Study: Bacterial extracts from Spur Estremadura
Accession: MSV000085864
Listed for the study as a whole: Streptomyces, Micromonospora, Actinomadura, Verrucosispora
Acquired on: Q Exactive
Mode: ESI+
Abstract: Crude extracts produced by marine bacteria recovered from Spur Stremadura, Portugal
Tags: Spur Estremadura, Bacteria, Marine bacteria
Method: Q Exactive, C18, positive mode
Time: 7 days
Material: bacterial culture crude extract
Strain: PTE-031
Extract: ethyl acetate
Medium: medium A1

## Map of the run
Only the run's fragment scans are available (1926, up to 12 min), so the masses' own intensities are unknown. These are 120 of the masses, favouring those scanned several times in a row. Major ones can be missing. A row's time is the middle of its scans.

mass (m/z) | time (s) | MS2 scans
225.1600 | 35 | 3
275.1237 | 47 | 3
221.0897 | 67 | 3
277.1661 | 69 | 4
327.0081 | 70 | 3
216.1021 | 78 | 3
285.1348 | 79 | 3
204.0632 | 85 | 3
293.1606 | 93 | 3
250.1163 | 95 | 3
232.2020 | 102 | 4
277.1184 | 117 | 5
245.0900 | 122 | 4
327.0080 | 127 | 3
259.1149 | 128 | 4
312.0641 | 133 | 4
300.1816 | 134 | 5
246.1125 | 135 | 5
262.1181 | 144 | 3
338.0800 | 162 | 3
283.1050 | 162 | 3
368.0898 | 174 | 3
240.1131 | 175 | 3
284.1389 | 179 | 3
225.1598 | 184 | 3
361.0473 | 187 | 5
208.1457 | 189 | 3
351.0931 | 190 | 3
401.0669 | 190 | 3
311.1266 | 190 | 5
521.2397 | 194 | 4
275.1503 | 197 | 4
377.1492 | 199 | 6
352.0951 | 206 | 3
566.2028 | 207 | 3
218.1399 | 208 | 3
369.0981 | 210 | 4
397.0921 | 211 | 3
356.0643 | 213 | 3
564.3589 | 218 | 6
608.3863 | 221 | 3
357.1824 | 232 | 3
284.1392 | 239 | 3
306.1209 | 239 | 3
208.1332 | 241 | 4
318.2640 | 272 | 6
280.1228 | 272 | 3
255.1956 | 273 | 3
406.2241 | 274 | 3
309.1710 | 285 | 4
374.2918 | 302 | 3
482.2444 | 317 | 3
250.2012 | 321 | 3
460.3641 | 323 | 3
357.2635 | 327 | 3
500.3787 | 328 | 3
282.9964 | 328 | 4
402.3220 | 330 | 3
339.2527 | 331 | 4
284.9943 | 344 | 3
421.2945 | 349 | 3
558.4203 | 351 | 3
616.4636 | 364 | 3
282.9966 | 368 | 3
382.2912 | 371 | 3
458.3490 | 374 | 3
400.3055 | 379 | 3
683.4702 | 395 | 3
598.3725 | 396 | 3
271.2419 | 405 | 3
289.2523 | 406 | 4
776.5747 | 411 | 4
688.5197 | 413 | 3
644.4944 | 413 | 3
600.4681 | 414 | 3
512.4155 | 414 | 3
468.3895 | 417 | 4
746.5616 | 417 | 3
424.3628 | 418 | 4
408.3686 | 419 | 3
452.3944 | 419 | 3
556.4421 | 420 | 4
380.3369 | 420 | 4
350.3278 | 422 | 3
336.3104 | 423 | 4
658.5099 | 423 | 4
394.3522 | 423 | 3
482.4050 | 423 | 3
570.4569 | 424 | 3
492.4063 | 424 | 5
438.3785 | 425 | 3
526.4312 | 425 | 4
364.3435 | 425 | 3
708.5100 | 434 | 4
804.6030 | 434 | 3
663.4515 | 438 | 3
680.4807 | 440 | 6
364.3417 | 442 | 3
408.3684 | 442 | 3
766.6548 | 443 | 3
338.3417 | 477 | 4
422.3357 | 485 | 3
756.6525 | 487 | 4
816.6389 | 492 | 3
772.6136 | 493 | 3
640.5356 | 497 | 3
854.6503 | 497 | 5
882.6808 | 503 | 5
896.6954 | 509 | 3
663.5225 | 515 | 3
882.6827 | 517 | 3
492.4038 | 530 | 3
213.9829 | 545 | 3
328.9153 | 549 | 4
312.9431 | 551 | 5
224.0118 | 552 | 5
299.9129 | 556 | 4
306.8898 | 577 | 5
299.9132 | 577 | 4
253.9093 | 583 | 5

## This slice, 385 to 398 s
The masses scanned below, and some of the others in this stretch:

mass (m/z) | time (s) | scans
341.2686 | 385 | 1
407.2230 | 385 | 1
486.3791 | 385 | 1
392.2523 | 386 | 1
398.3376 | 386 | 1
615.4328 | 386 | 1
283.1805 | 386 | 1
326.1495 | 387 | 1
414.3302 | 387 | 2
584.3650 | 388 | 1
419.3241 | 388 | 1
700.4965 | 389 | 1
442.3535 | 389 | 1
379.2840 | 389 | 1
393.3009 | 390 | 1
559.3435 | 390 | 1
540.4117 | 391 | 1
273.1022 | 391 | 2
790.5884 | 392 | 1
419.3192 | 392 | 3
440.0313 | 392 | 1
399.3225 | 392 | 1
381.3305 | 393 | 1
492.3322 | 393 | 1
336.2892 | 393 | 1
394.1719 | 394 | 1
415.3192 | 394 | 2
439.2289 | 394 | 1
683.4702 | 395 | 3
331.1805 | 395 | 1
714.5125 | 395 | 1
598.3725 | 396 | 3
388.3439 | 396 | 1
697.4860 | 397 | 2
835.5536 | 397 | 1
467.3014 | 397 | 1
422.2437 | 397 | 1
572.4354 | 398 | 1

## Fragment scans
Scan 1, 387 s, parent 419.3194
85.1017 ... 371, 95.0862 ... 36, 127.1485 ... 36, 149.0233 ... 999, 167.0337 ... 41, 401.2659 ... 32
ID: C26H43O4+; most likely C26H42O4 as [M+H]+. No structure assigned. Estimated probability 0.98. Class: Benzene and substituted derivatives.
Assigned peaks: 167.0337 C8H7O4+; 149.0233 C8H5O3+; 85.1017 C6H13+

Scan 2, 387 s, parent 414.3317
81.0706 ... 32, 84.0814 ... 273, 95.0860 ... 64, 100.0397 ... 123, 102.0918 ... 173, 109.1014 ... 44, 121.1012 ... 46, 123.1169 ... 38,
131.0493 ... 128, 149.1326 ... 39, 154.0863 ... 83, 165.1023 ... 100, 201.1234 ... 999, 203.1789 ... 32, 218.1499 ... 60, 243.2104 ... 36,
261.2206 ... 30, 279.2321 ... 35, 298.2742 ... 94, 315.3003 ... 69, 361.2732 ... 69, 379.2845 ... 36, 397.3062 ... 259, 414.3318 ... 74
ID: Level 4: C22H43N3O4 | [M+H]+.
Assigned peaks: 414.3318 C22H44N3O4+ (precursor); 397.3062 C22H41N2O4+; 315.3003 C18H39N2O2+; 298.2742 C18H36NO2+; 218.1499 C9H20N3O3+; 201.1234 C9H17N2O3+; 165.1023 C9H13N2O+; 154.0863 C8H12NO2+; 131.0493 C9H7O+; 121.1012 C9H13+; 109.1014 C8H13+; 102.0918 C5H12NO+; 100.0397 C4H6NO2+; 95.0860 C7H11+; 84.0814 C5H10N+

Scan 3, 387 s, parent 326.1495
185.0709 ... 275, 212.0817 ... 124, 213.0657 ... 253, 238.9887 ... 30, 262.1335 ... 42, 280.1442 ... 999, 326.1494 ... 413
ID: C18H20N3O3+; most likely C18H19N3O3 as [M+H]+. No structure assigned. Estimated probability 1.00.
Assigned peaks: 326.1494 C18H20N3O3+ (precursor); 280.1442 C17H18N3O+; 262.1335 C17H16N3+; 213.0657 C12H9N2O2+; 212.0817 C12H10N3O+; 185.0709 C11H9N2O+
Candidates for C18H19N3O3 [M+H]+, with the chance of each: CCC(C)C(NC(=O)c1cc2c(cn1)[nH]c1ccccc12)C(=O)O (0.05); CC(C)CC(NC(=O)c1nccc2c1[nH]c1ccccc12)C(=O)O (in silico) (0.04); CC(C)CC(NC(=O)c1cc2c(cn1)[nH]c1ccccc12)C(=O)O (0.03); none of these (0.88)

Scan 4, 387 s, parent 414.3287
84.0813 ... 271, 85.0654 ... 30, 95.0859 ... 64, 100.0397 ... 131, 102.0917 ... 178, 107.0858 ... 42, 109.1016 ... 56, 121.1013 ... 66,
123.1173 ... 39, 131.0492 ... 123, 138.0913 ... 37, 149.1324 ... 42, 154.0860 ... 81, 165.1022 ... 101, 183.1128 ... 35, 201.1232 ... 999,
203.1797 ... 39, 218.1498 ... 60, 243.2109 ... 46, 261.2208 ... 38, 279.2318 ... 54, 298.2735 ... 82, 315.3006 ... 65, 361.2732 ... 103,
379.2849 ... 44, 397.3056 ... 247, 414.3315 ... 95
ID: Fragments with one fitting formula: 121.1013 C9H13+, 109.1016 C8H13+, 100.0397 C4H6NO2+, 95.0859 C7H11+, 84.0813 C5H10N+. Commonly read as 84.0813 (lysine or pipecolate immonium), though other structures fit.

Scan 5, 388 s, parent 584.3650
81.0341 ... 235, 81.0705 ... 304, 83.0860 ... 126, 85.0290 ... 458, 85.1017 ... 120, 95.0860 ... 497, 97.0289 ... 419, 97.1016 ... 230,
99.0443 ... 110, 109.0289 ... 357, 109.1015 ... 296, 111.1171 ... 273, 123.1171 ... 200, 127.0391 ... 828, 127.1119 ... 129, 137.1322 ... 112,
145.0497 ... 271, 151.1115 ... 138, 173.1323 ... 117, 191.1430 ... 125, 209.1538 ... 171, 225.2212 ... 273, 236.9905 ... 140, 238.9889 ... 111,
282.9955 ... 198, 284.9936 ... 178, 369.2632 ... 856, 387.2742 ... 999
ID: C27H54NO12+; most likely C27H50O12 as [M+NH4]+. No structure assigned. Estimated probability 0.99.
Assigned peaks: 387.2742 C21H39O6+; 225.2212 C15H29O+; 209.1538 C13H21O2+; 191.1430 C13H19O+; 173.1323 C13H17+; 151.1115 C10H15O+; 145.0497 C6H9O4+; 137.1322 C10H17+; 127.1119 C8H15O+; 127.0391 C6H7O3+; 123.1171 C9H15+; 111.1171 C8H15+; 109.1015 C8H13+; 109.0289 C6H5O2+; 99.0443 C5H7O2+; 97.1016 C7H13+; 97.0289 C5H5O2+; 95.0860 C7H11+; 85.1017 C6H13+; 85.0290 C4H5O2+; 83.0860 C6H11+; 81.0705 C6H9+; 81.0341 C5H5O+
Candidates for C27H50O12 [M+NH4]+, with the chance of each: CC(C)CCCCCCCCCCCC(=O)OCC1OC(OC2OC(CO)C(O)C(O)C2O)C(O)C(O)C1O (0.44); CCCCCCCCCCCCCCC(=O)OCC1OC(OC2(CO)OC(CO)C(O)C2O)C(O)C(O)C1O (0.06); CC(C)CCCCCCCCCCCC(=O)OC1C(O)C(O)C(O)C(O)C1OC1OC(CO)C(O)C(O)C1O (in silico) (0.03); CCCCCCCCCCCCCCC(=O)OCC1(OC2OC(CO)C(O)C(O)C2O)OC(CO)C(O)C1O (0.03); none of these (0.44)

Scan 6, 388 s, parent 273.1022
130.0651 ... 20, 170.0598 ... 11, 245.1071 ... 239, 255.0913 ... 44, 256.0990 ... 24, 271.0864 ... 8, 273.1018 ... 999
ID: C18H13N2O+; most likely C18H12N2O as [M+H]+. No structure assigned. Estimated probability 0.93.
Assigned peaks: 273.1018 C18H13N2O+ (precursor); 256.0990 C18H12N2+•; 255.0913 C18H11N2+; 245.1071 C17H13N2+; 170.0598 C11H8NO+; 130.0651 C9H8N+
Candidates for C18H12N2O [M+H]+, with the chance of each: 5,7-dihydroindolo[2,3-b]carbazol-6-ol, Oc1c2[nH]c3ccccc3c2cc2c1[nH]c1ccccc12 (0.17); O=C1C2=C3Nc4ccccc4C3C=CN2c2ccccc21 (0.13); Oc1c2[nH]c3ccccc3c2cc2[nH]c3ccccc3c12 (in silico) (0.03); none of these (0.67)

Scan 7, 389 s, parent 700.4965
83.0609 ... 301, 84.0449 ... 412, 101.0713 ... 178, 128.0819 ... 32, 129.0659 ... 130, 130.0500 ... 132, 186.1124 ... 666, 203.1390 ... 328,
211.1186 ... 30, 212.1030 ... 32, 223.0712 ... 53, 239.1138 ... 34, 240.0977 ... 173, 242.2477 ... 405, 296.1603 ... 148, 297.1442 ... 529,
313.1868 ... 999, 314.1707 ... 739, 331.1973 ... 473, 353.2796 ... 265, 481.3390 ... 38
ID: Fragments with one fitting formula: 130.0500 C5H8NO3+, 101.0713 C4H9N2O+, 84.0449 C4H6NO+, 83.0609 C4H7N2+. Commonly read as 84.0449 (glutamate or glutamine fragment), though other structures fit.

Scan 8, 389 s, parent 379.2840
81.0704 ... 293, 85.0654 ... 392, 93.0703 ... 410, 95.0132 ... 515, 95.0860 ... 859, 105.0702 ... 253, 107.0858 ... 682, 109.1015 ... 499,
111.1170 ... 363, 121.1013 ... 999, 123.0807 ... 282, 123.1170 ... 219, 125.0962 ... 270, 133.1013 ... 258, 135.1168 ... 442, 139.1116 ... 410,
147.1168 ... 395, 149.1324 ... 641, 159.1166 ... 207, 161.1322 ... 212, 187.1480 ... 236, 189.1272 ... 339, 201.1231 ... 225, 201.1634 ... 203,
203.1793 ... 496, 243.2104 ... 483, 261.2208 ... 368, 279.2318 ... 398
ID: Fragments with one fitting formula: 161.1322 C12H17+, 159.1166 C12H15+, 149.1324 C11H17+, 147.1168 C11H15+, 135.1168 C10H15+, 133.1013 C10H13+, 123.1170 C9H15+, 121.1013 C9H13+, 111.1170 C8H15+, 109.1015 C8H13+, 107.0858 C8H11+, 105.0702 C8H9+, 95.0860 C7H11+, 95.0132 C5H3O2+, 93.0703 C7H9+, 85.0654 C5H9O+, 81.0704 C6H9+.

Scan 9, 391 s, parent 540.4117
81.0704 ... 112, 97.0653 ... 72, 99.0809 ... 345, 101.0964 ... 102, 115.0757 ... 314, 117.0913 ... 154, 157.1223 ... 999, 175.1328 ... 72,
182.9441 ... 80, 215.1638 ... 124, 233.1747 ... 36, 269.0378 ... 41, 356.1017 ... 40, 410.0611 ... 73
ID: C27H58NO9+; most likely C27H54O9 as [M+NH4]+. No structure assigned. Estimated probability 0.95. Class: Organooxygen compounds.
Assigned peaks: 215.1638 C12H23O3+; 175.1328 C9H19O3+; 157.1223 C9H17O2+; 117.0913 C6H13O2+; 115.0757 C6H11O2+; 101.0964 C6H13O+; 99.0809 C6H11O+; 97.0653 C6H9O+; 81.0704 C6H9+
Candidates for C27H54O9 [M+NH4]+, with the chance of each: C=CCOCC(C)OCC(C)OCC(C)OCC(C)OCC(C)OCC(C)OCC(C)OCC(C)O (in silico) (0.20); none of these (0.80)

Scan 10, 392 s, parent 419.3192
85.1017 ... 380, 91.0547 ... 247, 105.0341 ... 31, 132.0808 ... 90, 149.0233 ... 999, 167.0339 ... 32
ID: C26H43O4+; most likely C26H42O4 as [M+H]+. No structure assigned. Estimated probability 0.96. Class: Benzene and substituted derivatives.
Assigned peaks: 149.0233 C8H5O3+; 91.0547 C7H7+; 85.1017 C6H13+

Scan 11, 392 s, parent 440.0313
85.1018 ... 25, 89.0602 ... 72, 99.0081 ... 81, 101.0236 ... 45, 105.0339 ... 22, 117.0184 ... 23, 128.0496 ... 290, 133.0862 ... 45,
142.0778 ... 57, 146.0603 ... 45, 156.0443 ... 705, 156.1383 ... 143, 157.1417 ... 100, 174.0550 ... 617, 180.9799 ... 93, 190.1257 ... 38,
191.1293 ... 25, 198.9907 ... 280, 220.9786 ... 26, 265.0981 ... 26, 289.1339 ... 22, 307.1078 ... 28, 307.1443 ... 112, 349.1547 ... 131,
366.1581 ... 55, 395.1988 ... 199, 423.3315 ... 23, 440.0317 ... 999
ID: Fragments with one fitting formula: 128.0496 C9H6N+, 101.0236 C4H5O3+, 99.0081 C4H3O3+, 89.0602 C4H9O2+. Tentative formulas, best first: C14H18NO11S2+, score 0.41.

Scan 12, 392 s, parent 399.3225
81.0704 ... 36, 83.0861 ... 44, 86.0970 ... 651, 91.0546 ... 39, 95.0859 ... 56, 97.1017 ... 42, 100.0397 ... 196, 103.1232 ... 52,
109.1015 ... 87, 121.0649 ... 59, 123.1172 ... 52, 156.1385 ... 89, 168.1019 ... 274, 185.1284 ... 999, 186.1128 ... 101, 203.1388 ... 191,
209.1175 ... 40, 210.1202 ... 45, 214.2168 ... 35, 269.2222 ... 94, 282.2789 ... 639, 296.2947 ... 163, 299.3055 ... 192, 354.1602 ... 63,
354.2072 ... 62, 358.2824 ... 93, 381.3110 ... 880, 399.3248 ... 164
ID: C22H43N2O4+; most likely C22H42N2O4 as [M+H]+. No structure assigned. Estimated probability 0.97. Class: Fatty Acyls.
Assigned peaks: 399.3248 C22H43N2O4+ (precursor); 381.3110 C22H41N2O3+; 299.3055 C18H39N2O+; 296.2947 C19H38NO+; 282.2789 C18H36NO+; 269.2222 C15H29N2O2+; 203.1388 C9H19N2O3+; 186.1128 C9H16NO3+; 185.1284 C9H17N2O2+; 168.1019 C9H14NO2+; 156.1385 C9H18NO+; 123.1172 C9H15+; 121.0649 C8H9O+; 109.1015 C8H13+; 103.1232 C5H15N2+; 100.0397 C4H6NO2+; 97.1017 C7H13+; 95.0859 C7H11+; 86.0970 C5H12N+; 83.0861 C6H11+

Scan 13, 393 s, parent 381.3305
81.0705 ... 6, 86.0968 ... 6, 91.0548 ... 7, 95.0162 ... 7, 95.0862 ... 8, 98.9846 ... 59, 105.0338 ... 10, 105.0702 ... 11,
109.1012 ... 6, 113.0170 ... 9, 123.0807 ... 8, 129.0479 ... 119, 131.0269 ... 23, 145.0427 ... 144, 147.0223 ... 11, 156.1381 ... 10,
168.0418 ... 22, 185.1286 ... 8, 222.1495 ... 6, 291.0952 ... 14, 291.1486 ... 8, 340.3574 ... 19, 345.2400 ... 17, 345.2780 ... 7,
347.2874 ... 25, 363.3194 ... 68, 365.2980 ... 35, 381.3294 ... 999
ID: Neutral losses: H2O to 363.3194. Fragments with one fitting formula: 105.0702 C8H9+, 95.0862 C7H11+, 91.0548 C7H7+.

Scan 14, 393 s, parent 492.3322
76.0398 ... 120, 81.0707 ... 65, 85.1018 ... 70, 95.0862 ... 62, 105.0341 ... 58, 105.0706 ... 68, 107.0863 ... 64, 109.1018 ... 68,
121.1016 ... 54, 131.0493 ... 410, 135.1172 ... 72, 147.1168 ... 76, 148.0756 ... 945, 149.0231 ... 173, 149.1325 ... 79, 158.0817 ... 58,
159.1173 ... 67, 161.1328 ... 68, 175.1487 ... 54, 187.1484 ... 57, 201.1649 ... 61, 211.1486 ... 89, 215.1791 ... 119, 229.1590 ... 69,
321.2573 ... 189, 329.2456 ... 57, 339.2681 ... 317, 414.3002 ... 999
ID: C28H46NO6+; most likely C28H45NO6 as [M+H]+. No structure assigned. Estimated probability 0.81. Class: Steroids and steroid derivatives.
Assigned peaks: 414.3002 C26H40NO3+; 339.2681 C24H35O+; 329.2456 C22H33O2+; 229.1590 C16H21O+; 215.1791 C16H23+; 211.1486 C16H19+; 201.1649 C15H21+; 187.1484 C14H19+; 175.1487 C13H19+; 161.1328 C12H17+; 159.1173 C12H15+; 158.0817 C7H12NO3+; 149.1325 C11H17+; 149.0231 C8H5O3+; 148.0756 C9H10NO+; 147.1168 C11H15+; 135.1172 C10H15+; 131.0493 C9H7O+; 121.1016 C9H13+; 109.1018 C8H13+; 107.0863 C8H11+; 105.0706 C8H9+; 105.0341 C7H5O+; 95.0862 C7H11+; 85.1018 C6H13+; 81.0707 C6H9+; 76.0398 C2H6NO2+
Candidates for C28H45NO6 [M+H]+, with the chance of each: CC(=O)OC1CCC2(C)C(C1)CC(O)C1C2CCC2(C)C(C(C)CCC(=O)NCC(=O)O)CCC12 (in silico) (0.15); CC(CCC(=O)O)C1CCC2C3CCC4CC(NC(=O)CCC(=O)O)CCC4(C)C3CC(O)C12C (0.03); CC(=O)C(=O)CNOC1CCC2(C)C(C1)CC(O)C1C2CCC2(C)C(C(C)CCC(=O)O)CCC12 (0.03); none of these (0.79)

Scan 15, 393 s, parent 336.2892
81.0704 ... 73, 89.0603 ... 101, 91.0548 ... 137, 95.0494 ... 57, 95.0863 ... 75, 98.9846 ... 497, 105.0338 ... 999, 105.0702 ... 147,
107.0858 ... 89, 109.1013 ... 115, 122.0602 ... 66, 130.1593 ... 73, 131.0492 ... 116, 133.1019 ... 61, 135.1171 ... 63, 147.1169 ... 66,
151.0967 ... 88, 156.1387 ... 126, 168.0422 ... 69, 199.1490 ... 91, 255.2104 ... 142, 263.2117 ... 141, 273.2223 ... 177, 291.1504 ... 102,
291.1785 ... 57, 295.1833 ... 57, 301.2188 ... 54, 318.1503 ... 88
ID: Ion formula probably C21H38NO2+. Estimated probability 0.86.
Assigned peaks: 273.2223 C19H29O+; 255.2104 C19H27+; 156.1387 C9H18NO+; 147.1169 C11H15+; 135.1171 C10H15+; 133.1019 C10H13+; 131.0492 C9H7O+; 130.1593 C8H20N+; 122.0602 C7H8NO+; 109.1013 C8H13+; 107.0858 C8H11+; 105.0702 C8H9+; 105.0338 C7H5O+; 95.0863 C7H11+; 95.0494 C6H7O+; 91.0548 C7H7+; 81.0704 C6H9+
Candidates for C21H34O2 [M+NH4]+, with the chance of each: Methasterone, CC1CC2(C)C(CCC3C2CCC2(C)C3CCC2(C)O)CC1=O (0.07); 3alpha-hydroxy-5alpha-pregnan-20-one, CC(=O)C1CCC2C3CCC4CC(O)CCC4(C)C3CCC12C (0.04); none of these (0.89)

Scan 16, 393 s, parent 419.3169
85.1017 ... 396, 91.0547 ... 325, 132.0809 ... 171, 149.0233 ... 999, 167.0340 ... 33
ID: C26H43O4+; most likely C26H42O4 as [M+H]+. No structure assigned. Estimated probability 0.95. Class: Benzene and substituted derivatives.
Assigned peaks: 149.0233 C8H5O3+; 91.0547 C7H7+; 85.1017 C6H13+

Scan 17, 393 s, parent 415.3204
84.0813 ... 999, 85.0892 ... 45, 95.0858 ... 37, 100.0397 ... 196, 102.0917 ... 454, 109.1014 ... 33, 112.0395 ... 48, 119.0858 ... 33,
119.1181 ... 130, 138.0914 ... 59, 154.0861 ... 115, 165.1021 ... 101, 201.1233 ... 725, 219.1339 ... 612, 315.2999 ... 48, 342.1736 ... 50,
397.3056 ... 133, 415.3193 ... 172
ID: Ion formula probably C22H43N2O5+. Estimated probability 0.73.
Assigned peaks: 415.3193 C22H43N2O5+ (precursor); 397.3056 C22H41N2O4+; 315.2999 C18H39N2O2+; 219.1339 C9H19N2O4+; 201.1233 C9H17N2O3+; 165.1021 C9H13N2O+; 154.0861 C8H12NO2+; 138.0914 C8H12NO+; 119.1181 C5H15N2O+; 112.0395 C5H6NO2+; 102.0917 C5H12NO+; 100.0397 C4H6NO2+; 84.0813 C5H10N+

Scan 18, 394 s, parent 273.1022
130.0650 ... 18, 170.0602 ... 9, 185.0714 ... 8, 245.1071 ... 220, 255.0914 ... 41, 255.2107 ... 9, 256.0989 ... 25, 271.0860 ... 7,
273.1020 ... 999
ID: C18H13N2O+; most likely C18H12N2O as [M+H]+. No structure assigned. Estimated probability 0.93.
Assigned peaks: 273.1020 C18H13N2O+ (precursor); 256.0989 C18H12N2+•; 255.0914 C18H11N2+; 245.1071 C17H13N2+; 170.0602 C11H8NO+; 130.0650 C9H8N+
Candidates for C18H12N2O [M+H]+, with the chance of each: 5,7-dihydroindolo[2,3-b]carbazol-6-ol, Oc1c2[nH]c3ccccc3c2cc2c1[nH]c1ccccc12 (0.17); O=C1C2=C3Nc4ccccc4C3C=CN2c2ccccc21 (0.13); Oc1c2[nH]c3ccccc3c2cc2[nH]c3ccccc3c12 (in silico) (0.03); none of these (0.67)

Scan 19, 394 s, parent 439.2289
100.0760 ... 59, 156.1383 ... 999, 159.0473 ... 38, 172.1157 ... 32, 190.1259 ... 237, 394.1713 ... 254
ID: Neutral losses: C2H7N to 394.1713. Fragments with one fitting formula: 100.0760 C5H10NO+.

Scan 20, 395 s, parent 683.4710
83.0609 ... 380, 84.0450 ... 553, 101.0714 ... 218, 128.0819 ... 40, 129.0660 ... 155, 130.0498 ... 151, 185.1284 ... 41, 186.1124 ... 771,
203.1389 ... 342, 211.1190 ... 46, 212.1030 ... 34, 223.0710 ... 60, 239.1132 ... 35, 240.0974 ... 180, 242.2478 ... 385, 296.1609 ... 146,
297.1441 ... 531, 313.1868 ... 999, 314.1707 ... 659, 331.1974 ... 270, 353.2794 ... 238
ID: Ion formula probably C34H63N6O8+. Estimated probability 0.61.
Assigned peaks: 353.2794 C20H37N2O3+; 331.1974 C14H27N4O5+; 314.1707 C14H24N3O5+; 296.1609 C14H22N3O4+; 242.2478 C15H32NO+; 240.0974 C10H14N3O4+; 223.0710 C10H11N2O4+; 203.1389 C9H19N2O3+; 186.1124 C9H16NO3+; 185.1284 C9H17N2O2+; 130.0498 C5H8NO3+; 129.0660 C5H9N2O2+; 128.0819 C5H10N3O+; 101.0714 C4H9N2O+; 84.0450 C4H6NO+; 83.0609 C4H7N2+

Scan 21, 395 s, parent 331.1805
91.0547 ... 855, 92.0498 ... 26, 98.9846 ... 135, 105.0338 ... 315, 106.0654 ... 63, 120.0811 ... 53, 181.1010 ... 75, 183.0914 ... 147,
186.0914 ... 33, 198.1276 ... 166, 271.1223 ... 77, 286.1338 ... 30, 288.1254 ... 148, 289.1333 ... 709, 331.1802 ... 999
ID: Ion formula probably C22H23N2O+. Estimated probability 0.61.
Assigned peaks: 331.1802 C22H23N2O+ (precursor); 289.1333 C19H17N2O+; 288.1254 C19H16N2O+•; 271.1223 C19H15N2+; 198.1276 C14H16N+; 183.0914 C12H11N2+; 181.1010 C14H13+; 120.0811 C8H10N+; 106.0654 C7H8N+; 105.0338 C7H5O+; 91.0547 C7H7+

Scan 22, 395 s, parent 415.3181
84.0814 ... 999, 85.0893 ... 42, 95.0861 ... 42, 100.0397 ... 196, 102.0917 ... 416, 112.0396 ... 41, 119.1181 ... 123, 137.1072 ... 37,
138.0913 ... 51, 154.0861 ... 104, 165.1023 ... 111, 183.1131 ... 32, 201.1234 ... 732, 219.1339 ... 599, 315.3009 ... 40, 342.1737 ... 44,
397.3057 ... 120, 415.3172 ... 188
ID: Ion formula probably C22H43N2O5+. Estimated probability 0.73.
Assigned peaks: 415.3172 C22H43N2O5+ (precursor); 397.3057 C22H41N2O4+; 219.1339 C9H19N2O4+; 201.1234 C9H17N2O3+; 165.1023 C9H13N2O+; 154.0861 C8H12NO2+; 138.0913 C8H12NO+; 119.1181 C5H15N2O+; 112.0396 C5H6NO2+; 102.0917 C5H12NO+; 100.0397 C4H6NO2+; 95.0861 C7H11+; 84.0814 C5H10N+

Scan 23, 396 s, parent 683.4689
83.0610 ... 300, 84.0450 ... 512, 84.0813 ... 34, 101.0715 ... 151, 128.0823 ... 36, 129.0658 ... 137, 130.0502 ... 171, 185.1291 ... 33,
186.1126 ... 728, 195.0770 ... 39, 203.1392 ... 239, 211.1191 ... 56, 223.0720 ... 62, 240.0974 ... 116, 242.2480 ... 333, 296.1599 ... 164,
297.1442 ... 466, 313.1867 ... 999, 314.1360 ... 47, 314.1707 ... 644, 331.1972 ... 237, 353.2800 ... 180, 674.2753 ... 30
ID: Ion formula probably C34H63N6O8+. Estimated probability 0.61.
Assigned peaks: 353.2800 C20H37N2O3+; 331.1972 C14H27N4O5+; 314.1707 C14H24N3O5+; 296.1599 C14H22N3O4+; 242.2480 C15H32NO+; 240.0974 C10H14N3O4+; 203.1392 C9H19N2O3+; 186.1126 C9H16NO3+; 130.0502 C5H8NO3+; 129.0658 C5H9N2O2+; 101.0715 C4H9N2O+; 84.0450 C4H6NO+; 83.0610 C4H7N2+

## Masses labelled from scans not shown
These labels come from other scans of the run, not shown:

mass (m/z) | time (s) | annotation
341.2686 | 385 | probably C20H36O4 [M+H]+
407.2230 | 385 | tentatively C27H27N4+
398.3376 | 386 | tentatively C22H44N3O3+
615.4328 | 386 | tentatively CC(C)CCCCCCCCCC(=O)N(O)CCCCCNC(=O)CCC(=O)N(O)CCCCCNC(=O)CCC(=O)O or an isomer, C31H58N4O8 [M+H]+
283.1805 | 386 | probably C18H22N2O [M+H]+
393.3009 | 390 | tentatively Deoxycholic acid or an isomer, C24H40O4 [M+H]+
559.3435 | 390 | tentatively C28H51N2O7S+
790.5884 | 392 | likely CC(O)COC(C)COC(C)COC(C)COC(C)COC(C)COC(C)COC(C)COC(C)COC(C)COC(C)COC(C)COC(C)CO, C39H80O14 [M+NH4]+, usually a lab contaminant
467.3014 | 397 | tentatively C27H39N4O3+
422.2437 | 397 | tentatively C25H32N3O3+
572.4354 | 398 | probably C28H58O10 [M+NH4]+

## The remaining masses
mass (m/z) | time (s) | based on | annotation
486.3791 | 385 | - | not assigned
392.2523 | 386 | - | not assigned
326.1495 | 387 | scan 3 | probably C18H19N3O3 [M+H]+
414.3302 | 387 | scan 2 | probably C22H43N3O4 [M+H]+
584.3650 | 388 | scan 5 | probably C27H50O12 [M+NH4]+
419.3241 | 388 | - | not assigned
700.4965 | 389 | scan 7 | not assigned
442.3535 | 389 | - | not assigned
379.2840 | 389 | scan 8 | not assigned
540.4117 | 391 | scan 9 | probably C27H54O9 [M+NH4]+
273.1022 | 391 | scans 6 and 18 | probably C18H12N2O [M+H]+
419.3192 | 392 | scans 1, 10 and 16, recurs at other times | probably C26H42O4 [M+H]+ (perhaps background, or a peak's tail)
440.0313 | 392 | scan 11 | not assigned
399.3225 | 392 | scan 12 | probably C22H42N2O4 [M+H]+
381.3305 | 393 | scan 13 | not assigned
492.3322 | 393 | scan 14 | probably C28H45NO6 [M+H]+
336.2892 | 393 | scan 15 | tentatively C21H38NO2+
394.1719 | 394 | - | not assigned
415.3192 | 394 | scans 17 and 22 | tentatively C22H43N2O5+
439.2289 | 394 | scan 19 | not assigned
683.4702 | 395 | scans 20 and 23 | tentatively C34H63N6O8+
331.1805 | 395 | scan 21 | tentatively C22H23N2O+
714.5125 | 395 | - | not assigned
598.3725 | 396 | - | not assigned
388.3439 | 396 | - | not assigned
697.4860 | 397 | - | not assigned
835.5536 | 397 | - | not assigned